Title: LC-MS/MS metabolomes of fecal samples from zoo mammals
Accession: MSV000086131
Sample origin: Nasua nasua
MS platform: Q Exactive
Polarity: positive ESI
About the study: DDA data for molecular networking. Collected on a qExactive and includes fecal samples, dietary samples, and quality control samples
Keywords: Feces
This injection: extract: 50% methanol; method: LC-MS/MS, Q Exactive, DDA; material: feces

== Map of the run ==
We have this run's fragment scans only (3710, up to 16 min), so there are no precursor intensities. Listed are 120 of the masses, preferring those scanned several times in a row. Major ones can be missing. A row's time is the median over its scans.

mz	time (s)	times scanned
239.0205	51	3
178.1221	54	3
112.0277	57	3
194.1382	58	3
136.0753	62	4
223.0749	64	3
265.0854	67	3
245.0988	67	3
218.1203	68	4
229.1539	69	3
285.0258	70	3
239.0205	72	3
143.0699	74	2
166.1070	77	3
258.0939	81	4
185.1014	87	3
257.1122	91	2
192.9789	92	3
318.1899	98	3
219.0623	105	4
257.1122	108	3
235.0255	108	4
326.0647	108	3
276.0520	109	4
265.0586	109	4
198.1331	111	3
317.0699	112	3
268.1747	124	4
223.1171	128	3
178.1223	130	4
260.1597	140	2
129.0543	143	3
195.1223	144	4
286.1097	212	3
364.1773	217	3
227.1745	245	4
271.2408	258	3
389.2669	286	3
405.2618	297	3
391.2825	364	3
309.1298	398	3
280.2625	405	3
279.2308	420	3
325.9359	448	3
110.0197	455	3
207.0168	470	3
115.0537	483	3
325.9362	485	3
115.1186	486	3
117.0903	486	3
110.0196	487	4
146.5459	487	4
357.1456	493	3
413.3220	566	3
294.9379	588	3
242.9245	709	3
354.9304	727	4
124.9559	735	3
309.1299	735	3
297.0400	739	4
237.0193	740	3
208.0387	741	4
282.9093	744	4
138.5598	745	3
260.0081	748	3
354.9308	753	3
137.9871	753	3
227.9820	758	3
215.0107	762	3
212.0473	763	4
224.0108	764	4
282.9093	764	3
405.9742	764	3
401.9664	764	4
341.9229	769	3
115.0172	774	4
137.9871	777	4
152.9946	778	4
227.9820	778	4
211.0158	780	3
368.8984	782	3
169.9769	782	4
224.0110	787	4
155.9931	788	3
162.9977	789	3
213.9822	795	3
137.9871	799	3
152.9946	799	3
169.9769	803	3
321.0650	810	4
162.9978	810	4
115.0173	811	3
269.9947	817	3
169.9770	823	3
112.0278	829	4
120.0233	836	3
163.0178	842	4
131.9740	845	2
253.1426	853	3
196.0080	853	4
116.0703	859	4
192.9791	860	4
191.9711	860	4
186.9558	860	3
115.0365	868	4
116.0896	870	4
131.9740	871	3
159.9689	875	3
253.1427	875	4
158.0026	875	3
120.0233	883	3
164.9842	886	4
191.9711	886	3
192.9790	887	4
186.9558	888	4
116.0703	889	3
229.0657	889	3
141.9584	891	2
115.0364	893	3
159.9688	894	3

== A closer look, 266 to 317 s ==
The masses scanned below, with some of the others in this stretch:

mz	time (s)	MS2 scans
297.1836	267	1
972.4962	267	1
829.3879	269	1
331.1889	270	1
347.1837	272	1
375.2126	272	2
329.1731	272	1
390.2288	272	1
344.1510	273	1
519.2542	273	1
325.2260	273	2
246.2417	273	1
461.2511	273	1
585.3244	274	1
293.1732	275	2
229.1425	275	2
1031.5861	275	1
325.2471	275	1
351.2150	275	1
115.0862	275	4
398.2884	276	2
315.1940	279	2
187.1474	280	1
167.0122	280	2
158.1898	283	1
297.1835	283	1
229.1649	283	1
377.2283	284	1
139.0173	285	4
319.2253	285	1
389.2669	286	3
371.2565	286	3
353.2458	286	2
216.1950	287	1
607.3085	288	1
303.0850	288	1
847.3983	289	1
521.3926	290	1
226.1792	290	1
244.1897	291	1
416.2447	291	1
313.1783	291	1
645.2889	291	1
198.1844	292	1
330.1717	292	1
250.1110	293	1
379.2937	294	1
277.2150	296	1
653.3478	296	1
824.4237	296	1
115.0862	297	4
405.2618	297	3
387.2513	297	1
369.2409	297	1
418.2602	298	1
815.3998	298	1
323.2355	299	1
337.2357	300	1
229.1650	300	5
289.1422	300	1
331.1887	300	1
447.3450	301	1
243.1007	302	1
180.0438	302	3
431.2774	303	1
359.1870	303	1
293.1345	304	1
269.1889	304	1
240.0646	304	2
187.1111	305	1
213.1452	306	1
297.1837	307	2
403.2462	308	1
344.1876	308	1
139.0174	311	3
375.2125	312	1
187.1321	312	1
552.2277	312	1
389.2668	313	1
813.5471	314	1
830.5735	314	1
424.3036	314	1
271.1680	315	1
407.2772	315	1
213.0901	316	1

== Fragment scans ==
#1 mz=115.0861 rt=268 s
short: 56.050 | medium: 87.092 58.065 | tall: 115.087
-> [M+H]+ of C5H10N2O; best candidate, uncertain: 1,3-Dimethyl-2-imidazolidinone, CN1CCN(C)C1=O.
Fragment ions: m/z 115.087 C5H11N2O+ precursor; m/z 87.092 C4H11N2+ (CO lost); m/z 58.065 C3H8N+ (C2H3NO lost); m/z 56.050 C3H6N+ (C2H5NO lost)
Ranked candidates for C5H10N2O [M+H]+: 1,3-Dimethyl-2-imidazolidinone, CN1CCN(C)C1=O 0.68; 1-methylpiperazin-2-one, CN1CCNCC1=O 0.07; none of these 0.25

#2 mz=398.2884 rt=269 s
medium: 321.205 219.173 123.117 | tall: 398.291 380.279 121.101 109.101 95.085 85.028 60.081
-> [M+H]+ of CAR 15:2;O, C22H39NO5 (rule-based lipid annotation). Only the carbons, unsaturation and extra oxygens of the chain are known.
Fragment ions: m/z 398.291 C22H40NO5+ precursor; m/z 380.279 C22H38NO4+ (H2O lost); m/z 321.205 C19H29O4+; m/z 219.173 C15H23O+; m/z 123.117 C9H15+; m/z 121.101 C9H13+; m/z 109.101 C8H13+; m/z 95.085 C7H11+; m/z 85.028 C4H5O2+; m/z 60.081 C3H10N+

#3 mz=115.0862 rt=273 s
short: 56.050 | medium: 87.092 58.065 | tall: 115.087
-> [M+H]+ of C5H10N2O; best candidate, uncertain: 1,3-Dimethyl-2-imidazolidinone, CN1CCN(C)C1=O.
Fragment ions: m/z 115.087 C5H11N2O+ precursor; m/z 87.092 C4H11N2+ (CO lost); m/z 58.065 C3H8N+ (C2H3NO lost); m/z 56.050 C3H6N+ (C2H5NO lost)
Ranked candidates for C5H10N2O [M+H]+: 1,3-Dimethyl-2-imidazolidinone, CN1CCN(C)C1=O 0.68; 1-methylpiperazin-2-one, CN1CCNCC1=O 0.07; none of these 0.25

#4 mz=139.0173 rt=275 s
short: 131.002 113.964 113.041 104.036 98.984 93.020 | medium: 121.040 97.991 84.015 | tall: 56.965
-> Probably not a sample metabolite as such: calcium adduct ion, CaC4H7N2O+.

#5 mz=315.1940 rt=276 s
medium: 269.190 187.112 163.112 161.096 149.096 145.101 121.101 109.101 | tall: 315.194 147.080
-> Composition C20H27O3+; not identified further.
Fragment ions: m/z 315.194 C20H27O3+ precursor; m/z 269.190 C19H25O+ (CH2O2 lost); m/z 187.112 C13H15O+; m/z 163.112 C11H15O+; m/z 161.096 C11H13O+; m/z 149.096 C10H13O+; m/z 147.080 C10H11O+; m/z 145.101 C11H13+; m/z 121.101 C9H13+; m/z 109.101 C8H13+

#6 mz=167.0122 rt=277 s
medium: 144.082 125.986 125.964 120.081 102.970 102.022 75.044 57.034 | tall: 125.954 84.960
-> Probably not a sample metabolite as such: calcium adduct ion, CaC5H7N2O2+.

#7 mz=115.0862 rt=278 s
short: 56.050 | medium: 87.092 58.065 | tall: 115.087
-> [M+H]+ of C5H10N2O; best candidate, uncertain: 1,3-Dimethyl-2-imidazolidinone, CN1CCN(C)C1=O.
Fragment ions: m/z 115.087 C5H11N2O+ precursor; m/z 87.092 C4H11N2+ (CO lost); m/z 58.065 C3H8N+ (C2H3NO lost); m/z 56.050 C3H6N+ (C2H5NO lost)
Ranked candidates for C5H10N2O [M+H]+: 1,3-Dimethyl-2-imidazolidinone, CN1CCN(C)C1=O 0.68; 1-methylpiperazin-2-one, CN1CCNCC1=O 0.07; none of these 0.25

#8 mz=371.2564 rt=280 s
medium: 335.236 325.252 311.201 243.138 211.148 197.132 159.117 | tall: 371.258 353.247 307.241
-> Composition C24H35O3+; not identified further. Class: Steroids and steroid derivatives.
Fragment ions: m/z 371.258 C24H35O3+ precursor; m/z 353.247 C24H33O2+ (H2O lost); m/z 335.236 C24H31O+ (2 H2O lost); m/z 325.252 C23H33O+ (CH2O2 lost); m/z 311.201 C21H27O2+ (C3H8O lost); m/z 307.241 C23H31+ (CH2O2 + H2O lost); m/z 243.138 C16H19O2+; m/z 211.148 C16H19+; m/z 197.132 C15H17+; m/z 159.117 C12H15+

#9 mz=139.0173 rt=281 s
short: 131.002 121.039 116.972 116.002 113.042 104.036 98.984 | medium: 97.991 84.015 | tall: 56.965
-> Probably not a sample metabolite as such: calcium adduct ion, CaC4H7N2O+.

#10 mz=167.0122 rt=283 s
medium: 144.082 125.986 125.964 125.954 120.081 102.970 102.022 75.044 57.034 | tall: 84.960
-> Probably not a sample metabolite as such: calcium adduct ion, CaC5H7N2O2+.

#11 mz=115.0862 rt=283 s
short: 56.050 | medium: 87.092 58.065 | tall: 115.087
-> [M+H]+ of C5H10N2O; best candidate, uncertain: 1,3-Dimethyl-2-imidazolidinone, CN1CCN(C)C1=O.
Fragment ions: m/z 115.087 C5H11N2O+ precursor; m/z 87.092 C4H11N2+ (CO lost); m/z 58.065 C3H8N+ (C2H3NO lost); m/z 56.050 C3H6N+ (C2H5NO lost)
Ranked candidates for C5H10N2O [M+H]+: 1,3-Dimethyl-2-imidazolidinone, CN1CCN(C)C1=O 0.68; 1-methylpiperazin-2-one, CN1CCNCC1=O 0.07; none of these 0.25

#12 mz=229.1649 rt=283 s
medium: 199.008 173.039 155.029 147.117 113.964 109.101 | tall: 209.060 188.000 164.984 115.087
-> Composition C10H21N4O2+; not identified further. This scan alone may not settle the call. Much of the strong signal is not assigned to this ion.

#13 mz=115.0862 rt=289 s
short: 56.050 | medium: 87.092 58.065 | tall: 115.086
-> [M+H]+ of C5H10N2O; best candidate, uncertain: 1,3-Dimethyl-2-imidazolidinone, CN1CCN(C)C1=O.
Fragment ions: m/z 115.086 C5H11N2O+ precursor; m/z 87.092 C4H11N2+ (CO lost); m/z 58.065 C3H8N+ (C2H3NO lost); m/z 56.050 C3H6N+ (C2H5NO lost)
Ranked candidates for C5H10N2O [M+H]+: 1,3-Dimethyl-2-imidazolidinone, CN1CCN(C)C1=O 0.68; 1-methylpiperazin-2-one, CN1CCNCC1=O 0.07; none of these 0.25

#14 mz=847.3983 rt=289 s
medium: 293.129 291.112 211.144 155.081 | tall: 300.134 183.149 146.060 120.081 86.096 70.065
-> Ion formula probably C47H55N6O9+.
Fragment ions: m/z 300.134 C16H18N3O3+; m/z 293.129 C18H17N2O2+; m/z 291.112 C18H15N2O2+; m/z 211.144 C11H19N2O2+; m/z 183.149 C10H19N2O+; m/z 155.081 C7H11N2O2+; m/z 146.060 C9H8NO+; m/z 120.081 C8H10N+; m/z 86.096 C5H12N+; m/z 70.065 C4H8N+

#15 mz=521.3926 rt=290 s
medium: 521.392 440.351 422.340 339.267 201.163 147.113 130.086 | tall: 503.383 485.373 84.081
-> Likely formula C30H52N2O5 ([M+H]+, ion C30H53N2O5+). Class: Steroids and steroid derivatives.
Fragment ions: m/z 521.392 C30H53N2O5+ precursor; m/z 503.383 C30H51N2O4+ (H2O lost); m/z 485.373 C30H49N2O3+ (2 H2O lost); m/z 440.351 C29H46NO2+; m/z 422.340 C29H44NO+; m/z 201.163 C15H21+; m/z 147.113 C6H15N2O2+; m/z 130.086 C6H12NO2+; m/z 84.081 C5H10N+
Ranked candidates for C30H52N2O5 [M+H]+: Lys-CDCA, CC(CCC(=O)NC(CCCCN)C(=O)O)C1CCC2C3C(O)CC4CC(O)CCC4(C)C3CCC12C 0.05; CC(CCC(=O)NCCCCC(N)C(=O)O)C1CCC2C3C(O)CC4CC(O)CCC4(C)C3CCC12C (in silico) 0.04; CC(CCC(=O)NCCCCC(N)C(=O)O)C1CCC2C3CCC4CC(O)CCC4(C)C3CC(O)C12C 0.04; CC(CCC(=O)NCCCCC(N)C(=O)O)C1CCC2C3CC(O)C4CC(O)CCC4(C)C3CCC12C (in silico) 0.04; none of these 0.83

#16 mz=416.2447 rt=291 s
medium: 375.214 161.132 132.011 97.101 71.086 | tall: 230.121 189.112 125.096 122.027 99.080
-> Ion formula probably C21H38NO5S+.
Fragment ions: m/z 230.121 C11H20NO2S+; m/z 189.112 C9H17O4+; m/z 161.132 C12H17+; m/z 132.011 C4H6NO2S+; m/z 125.096 C8H13O+; m/z 122.027 C3H8NO2S+; m/z 99.080 C6H11O+; m/z 97.101 C7H13+; m/z 71.086 C5H11+

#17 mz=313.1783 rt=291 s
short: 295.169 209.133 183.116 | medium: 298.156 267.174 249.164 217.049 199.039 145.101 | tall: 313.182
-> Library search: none. No formula scored well. Precursor loses H2O to 295.169, CH2O2 to 267.174, CH2O2 + H2O to 249.164. By mass alone: 145.101 C11H13+.

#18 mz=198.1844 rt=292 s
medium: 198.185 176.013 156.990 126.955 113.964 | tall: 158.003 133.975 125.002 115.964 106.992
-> Ion formula probably C12H24NO+. Much of the strong signal is not assigned to this ion.

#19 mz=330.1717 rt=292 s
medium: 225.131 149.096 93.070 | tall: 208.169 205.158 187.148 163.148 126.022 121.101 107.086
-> A weak lead: FA 14:3 amide of taurine, C16H27NO4S, [M+H]+.
Fragment ions: m/z 225.131 C13H21OS+; m/z 208.169 C13H22NO+; m/z 205.158 C14H21O+; m/z 187.148 C14H19+; m/z 163.148 C12H19+; m/z 149.096 C10H13O+; m/z 126.022 C2H8NO3S+; m/z 121.101 C9H13+; m/z 107.086 C8H11+; m/z 93.070 C7H9+

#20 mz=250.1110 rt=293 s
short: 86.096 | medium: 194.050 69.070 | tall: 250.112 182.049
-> [M+H]+ of C11H15N5S; best candidate, uncertain: N-(3-methylbut-2-enyl)-2-methylsulfanyl-7H-purin-6-amine, CSc1nc(NCC=C(C)C)c2[nH]cnc2n1.
Fragment ions: m/z 250.112 C11H16N5S+ precursor; m/z 194.050 C7H8N5S+ (C4H8 lost); m/z 182.049 C6H8N5S+ (C5H8 lost); m/z 69.070 C5H9+
Ranked candidates for C11H15N5S [M+H]+: N-(3-methylbut-2-enyl)-2-methylsulfanyl-7H-purin-6-amine, CSc1nc(NCC=C(C)C)c2[nH]cnc2n1 0.61; none of these 0.39

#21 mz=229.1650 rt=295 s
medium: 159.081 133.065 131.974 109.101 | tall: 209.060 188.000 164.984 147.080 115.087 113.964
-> Composition C10H21N4O2+; not identified further. This scan alone may not settle the call. Much of the strong signal is not assigned to this ion.

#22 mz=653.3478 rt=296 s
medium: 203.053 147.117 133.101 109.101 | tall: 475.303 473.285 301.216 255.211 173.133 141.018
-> [M+Na]+ of C32H54O12; a weak lead is Lyciumoside I, C=CC(C)(CCC=C(C)CCC=C(C)CCC=C(C)COC1OC(CO)C(O)C(O)C1O)OC1OC(CO)C(O)C(O)C1O or something close to it. This scan alone may not settle the call.
Fragment ions: m/z 475.303 C26H44NaO6+; m/z 301.216 C20H29O2+; m/z 255.211 C19H27+; m/z 203.053 C6H12NaO6+; m/z 173.133 C13H17+; m/z 147.117 C11H15+; m/z 141.018 C6H5O4+; m/z 133.101 C10H13+; m/z 109.101 C8H13+

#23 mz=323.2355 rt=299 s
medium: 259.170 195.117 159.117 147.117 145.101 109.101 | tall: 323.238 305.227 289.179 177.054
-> Ion formula probably C23H31O+.

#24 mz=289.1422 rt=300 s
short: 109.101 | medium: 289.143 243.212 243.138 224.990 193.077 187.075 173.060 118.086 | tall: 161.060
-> [M+H]+ of C17H20O4; best candidate, uncertain: CC1(C(=O)O)CCCC2(C)c3ccc(O)cc3C(=O)CC12. Class: Prenol lipids.
Fragment ions: m/z 289.143 C17H21O4+ precursor; m/z 243.138 C16H19O2+ (CH2O2 lost); m/z 187.075 C12H11O2+; m/z 173.060 C11H9O2+; m/z 161.060 C10H9O2+; m/z 109.101 C8H13+
Ranked candidates for C17H20O4 [M+H]+: CC1(C(=O)O)CCCC2(C)c3ccc(O)cc3C(=O)CC12 0.63; CC1(C(=O)O)CCCC2(C)c3cc(O)ccc3C(=O)CC12 (in silico) 0.03; none of these 0.34

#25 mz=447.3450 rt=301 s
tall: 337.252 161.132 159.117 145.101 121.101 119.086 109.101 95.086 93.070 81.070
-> Likely formula C28H46O4 ([M+H]+, ion C28H47O4+). Class: Steroids and steroid derivatives.
Fragment ions: m/z 161.132 C12H17+; m/z 159.117 C12H15+; m/z 145.101 C11H13+; m/z 121.101 C9H13+; m/z 119.086 C9H11+; m/z 109.101 C8H13+; m/z 95.086 C7H11+; m/z 93.070 C7H9+; m/z 81.070 C6H9+
Ranked candidates for C28H46O4 [M+H]+: CC(C=CC(=O)OC(C)(C)C)C1CCC2C3C(O)CC4CC(O)CCC4(C)C3CCC12C (in silico) 0.12; none of these 0.88

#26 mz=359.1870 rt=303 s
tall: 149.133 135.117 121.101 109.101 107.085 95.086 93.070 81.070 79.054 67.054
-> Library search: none. Formula candidates: C18H31O5S+ 0.42; C21H28ClN2O+ 0.16. By mass alone: 149.133 C11H17+, 135.117 C10H15+, 121.101 C9H13+, 109.101 C8H13+, 107.085 C8H11+, 95.086 C7H11+, 93.070 C7H9+, 81.070 C6H9+, 79.054 C6H7+, 67.054 C5H7+.

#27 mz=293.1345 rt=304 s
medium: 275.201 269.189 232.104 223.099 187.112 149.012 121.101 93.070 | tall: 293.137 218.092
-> Likely formula C14H22O5 ([M+Na]+, ion C14H22NaO5+). This scan alone may not settle the call.
Fragment ions: m/z 293.137 C14H22NaO5+ precursor; m/z 218.092 C11H15NaO3+•; m/z 187.112 C13H15O+; m/z 121.101 C9H13+; m/z 93.070 C7H9+

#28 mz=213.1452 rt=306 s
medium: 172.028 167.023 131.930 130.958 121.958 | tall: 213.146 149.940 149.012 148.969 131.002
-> Likely inorganic or metal-containing ion. This scan alone may not settle the call.

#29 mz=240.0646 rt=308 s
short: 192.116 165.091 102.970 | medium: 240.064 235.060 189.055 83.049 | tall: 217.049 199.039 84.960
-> Probably not a sample metabolite as such: calcium adduct ion, CaC8H14N3O3+.

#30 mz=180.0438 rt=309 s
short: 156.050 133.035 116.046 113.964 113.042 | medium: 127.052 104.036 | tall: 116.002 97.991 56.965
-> Probably not a sample metabolite as such: calcium adduct ion, CaC6H10N3O+.

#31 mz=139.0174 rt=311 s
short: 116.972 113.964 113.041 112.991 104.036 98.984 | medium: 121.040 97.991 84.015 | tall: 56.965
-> Probably not a sample metabolite as such: calcium adduct ion, CaC4H7N2O+.

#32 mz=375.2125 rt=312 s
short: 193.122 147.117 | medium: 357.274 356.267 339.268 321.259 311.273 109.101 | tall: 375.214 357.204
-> Composition C20H32NaO5+; not identified further.

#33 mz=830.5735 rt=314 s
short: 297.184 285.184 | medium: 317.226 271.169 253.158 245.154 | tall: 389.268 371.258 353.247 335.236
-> Likely 3-Dehydrocholic acid, CC(CCC(=O)O)C1CCC2C3C(O)CC4CC(=O)CCC4(C)C3CC(O)C12C or a close isomer (C24H38O5, [2M+NH4]+). Class: Steroids and steroid derivatives. Another ion of the same compound would help confirm this.
Fragment ions: m/z 389.268 C24H37O4+; m/z 371.258 C24H35O3+; m/z 353.247 C24H33O2+; m/z 335.236 C24H31O+; m/z 317.226 C24H29+; m/z 271.169 C18H23O2+; m/z 253.158 C18H21O+; m/z 245.154 C16H21O2+

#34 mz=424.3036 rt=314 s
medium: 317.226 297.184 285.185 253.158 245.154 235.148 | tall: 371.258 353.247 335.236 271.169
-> Comes out with scan 33, and the two masses fit one molecule, C24H38O5, as [2M+NH4]+ there and [M+NH4]+ here. From this scan alone: [M+NH4]+ of C24H38O5; best candidate, uncertain: 7-Ketodeoxycholic acid, CC(CCC(=O)O)C1CCC2C3C(=O)CC4CC(O)CCC4(C)C3CC(O)C12C. Class: Steroids and steroid derivatives.
Fragment ions: m/z 371.258 C24H35O3+ (2 H2O + NH3 lost); m/z 353.247 C24H33O2+; m/z 335.236 C24H31O+
Ranked candidates for C24H38O5 [M+NH4]+: 7-Ketodeoxycholic acid, CC(CCC(=O)O)C1CCC2C3C(=O)CC4CC(O)CCC4(C)C3CC(O)C12C 0.66; none of these 0.34

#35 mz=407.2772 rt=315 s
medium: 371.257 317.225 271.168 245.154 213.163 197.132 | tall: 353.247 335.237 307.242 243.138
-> Comes out with scan 33, and the two masses fit one molecule, C24H38O5, as [2M+NH4]+ there and [M+H]+ here. From this scan alone: 3-alpha-7-beta-12-keto, C24H38O5, [M+H]+, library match (level 2). SMILES CC(CCC(=O)O)C1CCC2C3C(O)CC4CC(O)CCC4(C)C3CC(=O)C12C. Belongs to Steroids and steroid derivatives.
Fragment ions: m/z 371.257 C24H35O3+ (2 H2O lost); m/z 353.247 C24H33O2+ (3 H2O lost); m/z 335.237 C24H31O+; m/z 317.225 C24H29+; m/z 307.242 C23H31+; m/z 245.154 C16H21O2+; m/z 213.163 C16H21+; m/z 197.132 C15H17+

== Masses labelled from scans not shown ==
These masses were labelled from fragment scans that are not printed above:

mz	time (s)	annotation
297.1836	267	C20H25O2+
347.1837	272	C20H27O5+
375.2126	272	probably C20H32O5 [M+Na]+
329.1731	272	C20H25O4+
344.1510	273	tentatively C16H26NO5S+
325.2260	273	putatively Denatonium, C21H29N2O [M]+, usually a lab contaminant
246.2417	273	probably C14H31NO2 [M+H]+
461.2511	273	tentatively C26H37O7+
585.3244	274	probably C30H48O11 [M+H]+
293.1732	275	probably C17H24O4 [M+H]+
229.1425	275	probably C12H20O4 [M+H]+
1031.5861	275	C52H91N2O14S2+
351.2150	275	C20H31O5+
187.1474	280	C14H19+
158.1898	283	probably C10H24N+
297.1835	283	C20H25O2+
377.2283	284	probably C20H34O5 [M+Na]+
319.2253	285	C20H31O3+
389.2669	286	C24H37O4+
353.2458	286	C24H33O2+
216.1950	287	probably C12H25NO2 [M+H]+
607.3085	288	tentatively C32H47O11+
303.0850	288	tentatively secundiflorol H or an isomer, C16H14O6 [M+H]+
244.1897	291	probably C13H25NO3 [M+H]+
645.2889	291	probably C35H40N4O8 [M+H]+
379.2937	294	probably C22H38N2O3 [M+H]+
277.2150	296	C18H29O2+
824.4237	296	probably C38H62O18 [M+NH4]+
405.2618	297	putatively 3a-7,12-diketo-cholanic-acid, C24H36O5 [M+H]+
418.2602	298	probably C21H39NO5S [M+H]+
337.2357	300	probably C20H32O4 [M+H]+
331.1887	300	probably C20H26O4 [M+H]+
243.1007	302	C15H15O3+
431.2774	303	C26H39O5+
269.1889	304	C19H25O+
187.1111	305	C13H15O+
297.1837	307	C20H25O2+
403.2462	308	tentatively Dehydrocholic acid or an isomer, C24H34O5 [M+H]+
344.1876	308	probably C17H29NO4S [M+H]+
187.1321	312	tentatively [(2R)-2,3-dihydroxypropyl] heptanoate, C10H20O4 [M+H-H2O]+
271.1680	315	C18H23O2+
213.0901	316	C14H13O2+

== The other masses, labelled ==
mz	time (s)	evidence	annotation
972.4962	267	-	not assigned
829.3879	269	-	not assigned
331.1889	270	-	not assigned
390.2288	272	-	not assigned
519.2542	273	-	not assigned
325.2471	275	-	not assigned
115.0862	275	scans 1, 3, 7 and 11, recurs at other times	tentatively 1,3-Dimethyl-2-imidazolidinone, C5H10N2O [M+H]+ (perhaps background, or a peak's tail)
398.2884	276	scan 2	CAR 15:2;O, C22H39NO5 [M+H]+
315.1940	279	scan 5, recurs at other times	C20H27O3+ (perhaps background, or a peak's tail)
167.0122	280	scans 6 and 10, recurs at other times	probably a calcium adduct ion (perhaps background, or a peak's tail)
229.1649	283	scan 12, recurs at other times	probably C10H21N4O2+ (the spectrum may be mixed) (perhaps background, or a peak's tail)
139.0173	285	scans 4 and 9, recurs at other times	probably a calcium adduct ion (perhaps background, or a peak's tail)
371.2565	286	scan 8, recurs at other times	C24H35O3+ (perhaps background, or a peak's tail)
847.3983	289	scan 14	tentatively C47H55N6O9+
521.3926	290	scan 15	probably C30H52N2O5 [M+H]+
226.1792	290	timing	probably [M+H-H2O]+ of the molecule that gives 244.1897 (C13H25NO3)
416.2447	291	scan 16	tentatively C21H38NO5S+
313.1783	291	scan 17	not assigned
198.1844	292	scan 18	tentatively C12H24NO+ (the spectrum may be mixed)
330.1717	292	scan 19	tentatively FA 14:3 amide of taurine, C16H27NO4S [M+H]+
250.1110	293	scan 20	tentatively N-(3-methylbut-2-enyl)-2-methylsulfanyl-7H-purin-6-amine, C11H15N5S [M+H]+
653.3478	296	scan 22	tentatively Lyciumoside I or an isomer, C32H54O12 [M+Na]+
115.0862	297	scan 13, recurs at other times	tentatively 1,3-Dimethyl-2-imidazolidinone, C5H10N2O [M+H]+ (perhaps background, or a peak's tail)
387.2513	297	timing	probably [M+H-H2O]+ of the molecule that gives 405.2618 (putatively 3a-7,12-diketo-cholanic-acid)
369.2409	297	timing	probably [M+H-2H2O]+ of the molecule that gives 405.2618 (putatively 3a-7,12-diketo-cholanic-acid)
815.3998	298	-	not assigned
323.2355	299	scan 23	tentatively C23H31O+
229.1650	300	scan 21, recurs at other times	probably C10H21N4O2+ (the spectrum may be mixed) (perhaps background, or a peak's tail)
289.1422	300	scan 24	tentatively CC1(C(=O)O)CCCC2(C)c3ccc(O)cc3C(=O)CC12, C17H20O4 [M+H]+
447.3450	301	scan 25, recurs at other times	probably C28H46O4 [M+H]+ (perhaps background, or a peak's tail)
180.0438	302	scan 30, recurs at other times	probably a calcium adduct ion (perhaps background, or a peak's tail)
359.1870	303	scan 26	not assigned
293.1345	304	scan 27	probably C14H22O5 [M+Na]+
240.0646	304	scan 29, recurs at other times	probably a calcium adduct ion (perhaps background, or a peak's tail)
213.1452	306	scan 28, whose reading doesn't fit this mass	not assigned
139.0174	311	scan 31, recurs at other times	probably a calcium adduct ion (perhaps background, or a peak's tail)
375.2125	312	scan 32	probably C20H32NaO5+
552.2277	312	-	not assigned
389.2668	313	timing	probably [M+H-H2O]+ of the molecule that gives 407.2772 (putatively 3-alpha-7-beta-12-keto)
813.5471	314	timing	probably [2M+H]+ of the molecule that gives 407.2772 (putatively 3-alpha-7-beta-12-keto)
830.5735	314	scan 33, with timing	likely 3-Dehydrocholic acid or an isomer, C24H38O5 [2M+NH4]+, though it may just be [2M+NH4]+ of the molecule that gives 407.2772 (putatively 3-alpha-7-beta-12-keto)
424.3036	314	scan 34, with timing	tentatively 7-Ketodeoxycholic acid, C24H38O5 [M+NH4]+, though it may just be [M+NH4]+ of the molecule that gives 407.2772 (putatively 3-alpha-7-beta-12-keto)
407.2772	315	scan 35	putatively 3-alpha-7-beta-12-keto, C24H38O5 [M+H]+

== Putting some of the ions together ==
- At 291 s, 2 masses probably come from one molecule, C13H25NO3: 244.1897 [M+H]+ and 226.1792 [M+H-H2O]+.
- At 297 s, 3 masses probably come from one molecule, putatively 3a-7,12-diketo-cholanic-acid (C24H36O5): 405.2618 [M+H]+, 387.2513 [M+H-H2O]+ and 369.2409 [M+H-2H2O]+.
- At 315 s, 3 masses probably come from one molecule, putatively 3-alpha-7-beta-12-keto (C24H38O5): 407.2772 [M+H]+, 389.2668 [M+H-H2O]+ and 813.5471 [2M+H]+.